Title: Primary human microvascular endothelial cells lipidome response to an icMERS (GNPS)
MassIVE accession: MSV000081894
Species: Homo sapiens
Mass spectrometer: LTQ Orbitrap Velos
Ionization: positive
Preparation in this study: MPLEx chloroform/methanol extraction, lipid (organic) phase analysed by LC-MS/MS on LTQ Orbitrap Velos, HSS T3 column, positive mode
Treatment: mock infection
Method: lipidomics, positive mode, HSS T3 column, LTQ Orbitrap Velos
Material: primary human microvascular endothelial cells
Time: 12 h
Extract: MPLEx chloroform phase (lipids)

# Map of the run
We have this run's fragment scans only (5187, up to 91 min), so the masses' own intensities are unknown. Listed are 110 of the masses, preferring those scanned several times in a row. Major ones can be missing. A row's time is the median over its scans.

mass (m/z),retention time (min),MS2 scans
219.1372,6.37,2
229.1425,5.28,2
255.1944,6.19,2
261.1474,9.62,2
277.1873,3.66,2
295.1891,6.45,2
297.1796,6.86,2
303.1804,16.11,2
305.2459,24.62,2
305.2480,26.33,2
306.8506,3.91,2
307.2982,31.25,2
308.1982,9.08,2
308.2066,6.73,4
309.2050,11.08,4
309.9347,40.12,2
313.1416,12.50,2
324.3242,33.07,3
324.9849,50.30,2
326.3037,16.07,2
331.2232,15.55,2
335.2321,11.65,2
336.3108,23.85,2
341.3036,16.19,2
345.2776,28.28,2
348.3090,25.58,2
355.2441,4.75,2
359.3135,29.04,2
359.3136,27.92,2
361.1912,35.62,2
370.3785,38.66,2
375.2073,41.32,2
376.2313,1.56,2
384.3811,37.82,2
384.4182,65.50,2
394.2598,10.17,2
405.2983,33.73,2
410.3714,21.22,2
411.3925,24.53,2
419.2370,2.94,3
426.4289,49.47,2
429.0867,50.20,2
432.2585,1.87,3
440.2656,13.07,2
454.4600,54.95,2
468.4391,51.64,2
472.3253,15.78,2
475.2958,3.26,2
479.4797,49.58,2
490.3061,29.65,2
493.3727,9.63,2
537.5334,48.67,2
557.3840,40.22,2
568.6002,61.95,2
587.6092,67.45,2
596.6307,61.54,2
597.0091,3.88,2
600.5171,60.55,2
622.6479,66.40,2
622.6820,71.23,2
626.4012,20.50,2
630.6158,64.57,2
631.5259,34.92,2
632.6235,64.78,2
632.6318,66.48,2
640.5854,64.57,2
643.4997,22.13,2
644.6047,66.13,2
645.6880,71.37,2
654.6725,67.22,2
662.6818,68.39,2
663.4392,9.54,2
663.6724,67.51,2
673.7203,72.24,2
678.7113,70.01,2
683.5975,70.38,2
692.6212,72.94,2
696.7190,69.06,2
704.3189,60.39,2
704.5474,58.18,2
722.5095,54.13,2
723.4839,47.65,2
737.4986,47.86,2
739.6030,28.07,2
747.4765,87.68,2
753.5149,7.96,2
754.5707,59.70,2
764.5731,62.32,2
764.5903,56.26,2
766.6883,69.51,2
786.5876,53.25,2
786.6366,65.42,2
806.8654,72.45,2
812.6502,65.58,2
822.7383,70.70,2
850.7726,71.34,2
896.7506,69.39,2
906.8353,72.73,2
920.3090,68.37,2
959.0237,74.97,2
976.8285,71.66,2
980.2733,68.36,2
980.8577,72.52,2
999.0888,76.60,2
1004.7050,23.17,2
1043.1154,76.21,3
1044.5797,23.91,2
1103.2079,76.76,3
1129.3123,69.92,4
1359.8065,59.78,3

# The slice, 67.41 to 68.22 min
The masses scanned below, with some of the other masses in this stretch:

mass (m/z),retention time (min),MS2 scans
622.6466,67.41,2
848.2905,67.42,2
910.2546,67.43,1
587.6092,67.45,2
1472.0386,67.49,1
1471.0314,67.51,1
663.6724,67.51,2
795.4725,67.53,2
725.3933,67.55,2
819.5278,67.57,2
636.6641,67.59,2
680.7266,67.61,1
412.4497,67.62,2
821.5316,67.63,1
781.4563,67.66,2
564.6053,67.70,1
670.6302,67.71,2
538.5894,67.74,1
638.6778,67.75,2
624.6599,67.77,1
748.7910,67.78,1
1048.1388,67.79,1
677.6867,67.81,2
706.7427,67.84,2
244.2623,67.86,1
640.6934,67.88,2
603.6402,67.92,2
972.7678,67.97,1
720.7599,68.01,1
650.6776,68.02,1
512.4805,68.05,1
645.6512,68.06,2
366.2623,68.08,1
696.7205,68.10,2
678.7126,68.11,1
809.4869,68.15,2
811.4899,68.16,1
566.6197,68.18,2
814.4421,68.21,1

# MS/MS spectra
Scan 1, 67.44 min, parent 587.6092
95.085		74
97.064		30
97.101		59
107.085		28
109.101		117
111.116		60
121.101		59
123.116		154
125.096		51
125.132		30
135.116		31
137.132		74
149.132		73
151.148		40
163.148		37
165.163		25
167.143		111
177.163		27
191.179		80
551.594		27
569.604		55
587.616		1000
Candidate ion formulas, none certain: C41H79O+ 0.67. If C41H79O+: assigned product ions: 191.179 C14H23+, 177.163 C13H21+, 167.143 C11H19O+, 165.163 C12H21+, 163.148 C12H19+, 151.148 C11H19+, 149.132 C11H17+, 137.132 C10H17+, 135.116 C10H15+, 125.132 C9H17+, 125.096 C8H13O+, 123.116 C9H15+, 121.101 C9H13+, 111.116 C8H15+, 109.101 C8H13+, 107.085 C8H11+, 97.101 C7H13+, 97.064 C6H9O+, 95.085 C7H11+.

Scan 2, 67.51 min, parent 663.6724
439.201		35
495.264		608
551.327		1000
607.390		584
Ion formula probably C43H87N2O2+. This ion alone may not settle the call.

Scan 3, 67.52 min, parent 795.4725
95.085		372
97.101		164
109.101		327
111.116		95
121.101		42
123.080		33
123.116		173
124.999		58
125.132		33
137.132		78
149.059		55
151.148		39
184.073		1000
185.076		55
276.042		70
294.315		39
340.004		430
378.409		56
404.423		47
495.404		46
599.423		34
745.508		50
Fragments with one fitting formula: 137.132 C10H17+, 123.116 C9H15+, 111.116 C8H15+, 109.101 C8H13+, 97.101 C7H13+, 95.085 C7H11+.

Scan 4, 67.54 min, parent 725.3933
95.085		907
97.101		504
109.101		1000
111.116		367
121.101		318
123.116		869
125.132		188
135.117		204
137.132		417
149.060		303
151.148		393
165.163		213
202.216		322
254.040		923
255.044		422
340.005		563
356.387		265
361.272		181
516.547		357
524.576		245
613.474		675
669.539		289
Fragments with one fitting formula: 165.163 C12H21+, 151.148 C11H19+, 137.132 C10H17+, 135.117 C10H15+, 125.132 C9H17+, 123.116 C9H15+, 121.101 C9H13+, 111.116 C8H15+, 109.101 C8H13+, 97.101 C7H13+, 95.085 C7H11+.

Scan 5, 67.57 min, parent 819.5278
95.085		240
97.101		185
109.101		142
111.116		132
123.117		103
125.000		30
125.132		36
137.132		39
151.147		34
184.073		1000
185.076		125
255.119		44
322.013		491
Fragments with one fitting formula: 123.117 C9H15+, 111.116 C8H15+, 109.101 C8H13+, 97.101 C7H13+, 95.085 C7H11+.

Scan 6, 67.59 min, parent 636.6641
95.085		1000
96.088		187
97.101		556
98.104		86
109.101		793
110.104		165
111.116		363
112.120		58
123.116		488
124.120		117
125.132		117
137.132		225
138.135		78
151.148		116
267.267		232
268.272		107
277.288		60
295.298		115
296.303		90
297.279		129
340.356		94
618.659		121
The ion is C42H86NO2+.
Assigned peaks:
340.356: C22H46NO+
297.279: C19H37O2+
295.298: C20H39O+
277.288: C20H37+
267.267: C18H35O+
151.148: C11H19+
137.132: C10H17+
125.132: C9H17+
123.116: C9H15+
111.116: C8H15+
109.101: C8H13+
97.101: C7H13+
95.085: C7H11+

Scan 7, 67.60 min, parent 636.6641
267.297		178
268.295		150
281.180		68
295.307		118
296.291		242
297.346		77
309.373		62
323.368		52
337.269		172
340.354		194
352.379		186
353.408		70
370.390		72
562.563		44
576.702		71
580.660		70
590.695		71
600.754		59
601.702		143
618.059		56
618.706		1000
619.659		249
The ion is C42H86NO2+. This scan alone may not settle the call.

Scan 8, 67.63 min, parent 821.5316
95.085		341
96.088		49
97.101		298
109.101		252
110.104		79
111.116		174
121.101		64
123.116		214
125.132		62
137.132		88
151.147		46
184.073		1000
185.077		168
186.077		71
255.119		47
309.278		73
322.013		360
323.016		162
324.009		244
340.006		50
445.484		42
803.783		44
Fragments with one fitting formula: 137.132 C10H17+, 125.132 C9H17+, 123.116 C9H15+, 121.101 C9H13+, 111.116 C8H15+, 109.101 C8H13+, 97.101 C7H13+, 95.085 C7H11+.

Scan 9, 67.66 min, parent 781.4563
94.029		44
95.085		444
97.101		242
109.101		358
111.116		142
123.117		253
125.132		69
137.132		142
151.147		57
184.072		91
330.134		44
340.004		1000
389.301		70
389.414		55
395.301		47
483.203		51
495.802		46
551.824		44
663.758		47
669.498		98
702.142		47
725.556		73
Fragments with one fitting formula: 151.147 C11H19+, 137.132 C10H17+, 125.132 C9H17+, 123.117 C9H15+, 111.116 C8H15+, 109.101 C8H13+, 97.101 C7H13+, 95.085 C7H11+.

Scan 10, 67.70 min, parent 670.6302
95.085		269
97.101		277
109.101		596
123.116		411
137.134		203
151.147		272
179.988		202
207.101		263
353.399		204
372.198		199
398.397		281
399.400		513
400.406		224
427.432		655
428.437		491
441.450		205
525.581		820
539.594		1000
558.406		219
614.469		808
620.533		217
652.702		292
Ion formula probably C41H84NO5+. This scan alone may not settle the call.

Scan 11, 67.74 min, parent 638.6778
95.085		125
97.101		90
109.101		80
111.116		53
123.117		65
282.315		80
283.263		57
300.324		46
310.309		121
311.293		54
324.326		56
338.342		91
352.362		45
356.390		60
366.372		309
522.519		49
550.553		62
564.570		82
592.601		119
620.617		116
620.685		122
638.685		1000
Fragments with one fitting formula: 123.117 C9H15+, 111.116 C8H15+, 109.101 C8H13+, 97.101 C7H13+, 95.085 C7H11+.

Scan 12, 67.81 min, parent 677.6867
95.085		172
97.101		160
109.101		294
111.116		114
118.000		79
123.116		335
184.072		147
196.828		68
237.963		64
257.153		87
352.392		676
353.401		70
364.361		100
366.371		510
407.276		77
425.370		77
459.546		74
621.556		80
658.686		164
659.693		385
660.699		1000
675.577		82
Ion formula probably C44H89N2O2+. This scan alone may not settle the call.
Possible structures for C44H88N2O2 [M+H]+ (probability):
CCCCCCCCC=CCCCCCCCCOCCC(N)(CCCN)CCOCCCCCCCCC=CCCCCCCCC: 0.21
other: 0.79
Assigned peaks:
366.371: C24H48NO+
352.392: C24H50N+
123.116: C9H15+
111.116: C8H15+
109.101: C8H13+
97.101: C7H13+
95.085: C7H11+

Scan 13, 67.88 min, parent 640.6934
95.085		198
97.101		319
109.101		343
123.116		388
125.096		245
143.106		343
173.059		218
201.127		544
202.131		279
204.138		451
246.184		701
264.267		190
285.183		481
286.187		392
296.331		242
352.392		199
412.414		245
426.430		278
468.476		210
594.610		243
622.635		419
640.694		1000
Likely inorganic or metal-containing ion. This scan alone may not settle the call.

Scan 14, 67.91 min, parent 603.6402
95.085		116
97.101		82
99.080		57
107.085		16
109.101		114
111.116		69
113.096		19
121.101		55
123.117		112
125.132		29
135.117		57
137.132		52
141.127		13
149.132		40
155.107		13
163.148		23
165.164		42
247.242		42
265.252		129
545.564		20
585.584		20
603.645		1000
Candidate ion formulas, none certain: C42H83O+ 0.79. Top candidate: [M+H]+ of C42H82O. If C42H83O+: assigned product ions: 545.564 C38H73O+, 265.252 C18H33O+, 247.242 C18H31+, 165.164 C12H21+, 163.148 C12H19+, 149.132 C11H17+, 141.127 C9H17O+, 137.132 C10H17+, 135.117 C10H15+, 125.132 C9H17+, 123.117 C9H15+, 121.101 C9H13+, 113.096 C7H13O+, 111.116 C8H15+, 109.101 C8H13+, 107.085 C8H11+, 99.080 C6H11O+, 97.101 C7H13+, 95.085 C7H11+.

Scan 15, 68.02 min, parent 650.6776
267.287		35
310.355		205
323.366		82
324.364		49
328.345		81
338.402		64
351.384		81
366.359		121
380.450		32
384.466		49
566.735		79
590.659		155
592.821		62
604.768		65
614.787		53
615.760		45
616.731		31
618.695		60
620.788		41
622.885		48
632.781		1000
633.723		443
Ion formula probably C43H88NO2+. This scan alone may not settle the call.

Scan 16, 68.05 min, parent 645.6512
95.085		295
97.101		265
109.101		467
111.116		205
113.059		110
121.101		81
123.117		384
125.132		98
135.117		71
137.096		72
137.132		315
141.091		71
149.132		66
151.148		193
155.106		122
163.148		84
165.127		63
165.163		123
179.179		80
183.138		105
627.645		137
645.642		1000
Candidate ion formulas, none certain: C44H85O2+ 0.89. If C44H85O2+: assigned product ions: 627.645 C44H83O+, 183.138 C11H19O2+, 179.179 C13H23+, 165.163 C12H21+, 165.127 C11H17O+, 163.148 C12H19+, 155.106 C9H15O2+, 151.148 C11H19+, 149.132 C11H17+, 141.091 C8H13O2+, 137.132 C10H17+, 137.096 C9H13O+, 135.117 C10H15+, 125.132 C9H17+, 123.117 C9H15+, 121.101 C9H13+, 113.059 C6H9O2+, 111.116 C8H15+, 109.101 C8H13+, 97.101 C7H13+, 95.085 C7H11+.

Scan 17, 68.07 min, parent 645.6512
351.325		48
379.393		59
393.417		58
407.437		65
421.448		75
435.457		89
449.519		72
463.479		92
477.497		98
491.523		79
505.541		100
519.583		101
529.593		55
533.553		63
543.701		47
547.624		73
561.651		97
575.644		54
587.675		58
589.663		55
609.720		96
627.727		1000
Ion formula probably C44H85O2+. This scan alone may not settle the call. Much of the strong signal is not assigned to this ion.

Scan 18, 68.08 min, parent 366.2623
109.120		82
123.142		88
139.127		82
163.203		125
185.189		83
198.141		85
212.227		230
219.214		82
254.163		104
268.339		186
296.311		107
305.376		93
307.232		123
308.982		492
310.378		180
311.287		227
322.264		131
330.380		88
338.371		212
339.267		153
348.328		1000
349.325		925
Ion formula probably C21H36NO4+.

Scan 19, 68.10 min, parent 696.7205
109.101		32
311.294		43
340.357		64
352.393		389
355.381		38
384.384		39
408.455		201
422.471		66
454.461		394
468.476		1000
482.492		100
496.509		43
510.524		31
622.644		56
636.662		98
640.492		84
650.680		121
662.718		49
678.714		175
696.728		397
Candidate ion formulas, none certain: C45H94NO3+ 0.62. If C45H94NO3+: peaks explained: 650.680 C43H88NO2+, 636.662 C42H86NO2+, 496.509 C32H66NO2+, 482.492 C31H64NO2+, 468.476 C30H62NO2+, 454.461 C29H60NO2+, 422.471 C29H60N+, 408.455 C28H58N+, 352.393 C24H50N+, 340.357 C22H46NO+, 311.294 C20H39O2+. Losses from the precursor: C2H6O to 650.680.

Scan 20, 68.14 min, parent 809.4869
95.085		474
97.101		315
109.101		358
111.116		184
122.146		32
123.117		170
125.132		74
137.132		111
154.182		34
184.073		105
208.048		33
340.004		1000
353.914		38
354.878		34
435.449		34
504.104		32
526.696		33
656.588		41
Fragments with one fitting formula: 137.132 C10H17+, 125.132 C9H17+, 123.117 C9H15+, 111.116 C8H15+, 109.101 C8H13+, 97.101 C7H13+, 95.085 C7H11+.

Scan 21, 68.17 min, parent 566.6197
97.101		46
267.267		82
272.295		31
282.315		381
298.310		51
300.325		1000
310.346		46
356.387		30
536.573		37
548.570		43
Candidate ion formulas, none certain: C38H80NO+ 0.77. Top candidate: [M+H]+ of C38H79NO. If C38H80NO+: assigned product ions: 310.346 C21H44N+, 300.325 C19H42NO+, 298.310 C19H40NO+, 282.315 C19H40N+, 267.267 C18H35O+, 97.101 C7H13+.

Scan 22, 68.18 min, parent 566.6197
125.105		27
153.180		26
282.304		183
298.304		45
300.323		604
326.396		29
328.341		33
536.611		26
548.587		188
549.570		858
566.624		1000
Ion formula probably C38H80NO+. This scan alone may not settle the call.

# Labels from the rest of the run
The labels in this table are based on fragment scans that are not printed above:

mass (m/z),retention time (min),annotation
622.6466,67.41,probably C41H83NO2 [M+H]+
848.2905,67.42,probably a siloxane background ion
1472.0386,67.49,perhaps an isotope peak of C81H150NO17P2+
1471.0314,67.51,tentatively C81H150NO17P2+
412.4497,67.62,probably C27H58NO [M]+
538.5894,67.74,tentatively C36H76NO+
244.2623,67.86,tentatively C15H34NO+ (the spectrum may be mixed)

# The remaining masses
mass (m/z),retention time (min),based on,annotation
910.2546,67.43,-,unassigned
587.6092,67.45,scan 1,unassigned
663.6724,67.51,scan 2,tentatively C43H87N2O2+
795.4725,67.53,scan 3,unassigned
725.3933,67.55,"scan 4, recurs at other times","unassigned (perhaps background, or a peak's tail)"
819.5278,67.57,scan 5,unassigned
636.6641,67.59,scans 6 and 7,C42H86NO2+
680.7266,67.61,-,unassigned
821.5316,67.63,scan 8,unassigned
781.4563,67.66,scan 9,unassigned
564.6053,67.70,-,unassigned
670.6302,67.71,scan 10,tentatively C41H84NO5+
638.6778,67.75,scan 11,unassigned
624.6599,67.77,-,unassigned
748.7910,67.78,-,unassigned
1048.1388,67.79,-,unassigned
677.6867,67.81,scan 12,tentatively C44H89N2O2+
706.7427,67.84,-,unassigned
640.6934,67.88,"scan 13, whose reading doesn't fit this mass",unassigned
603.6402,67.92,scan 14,unassigned
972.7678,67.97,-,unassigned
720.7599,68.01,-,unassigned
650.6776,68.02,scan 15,tentatively C43H88NO2+
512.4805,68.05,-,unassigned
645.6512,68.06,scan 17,tentatively C44H85O2+ (the spectrum may be mixed)
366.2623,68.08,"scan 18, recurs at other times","tentatively C21H36NO4+ (perhaps background, or a peak's tail)"
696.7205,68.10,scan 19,unassigned
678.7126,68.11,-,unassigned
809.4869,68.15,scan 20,unassigned
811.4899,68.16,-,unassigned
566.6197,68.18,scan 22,tentatively C38H80NO+
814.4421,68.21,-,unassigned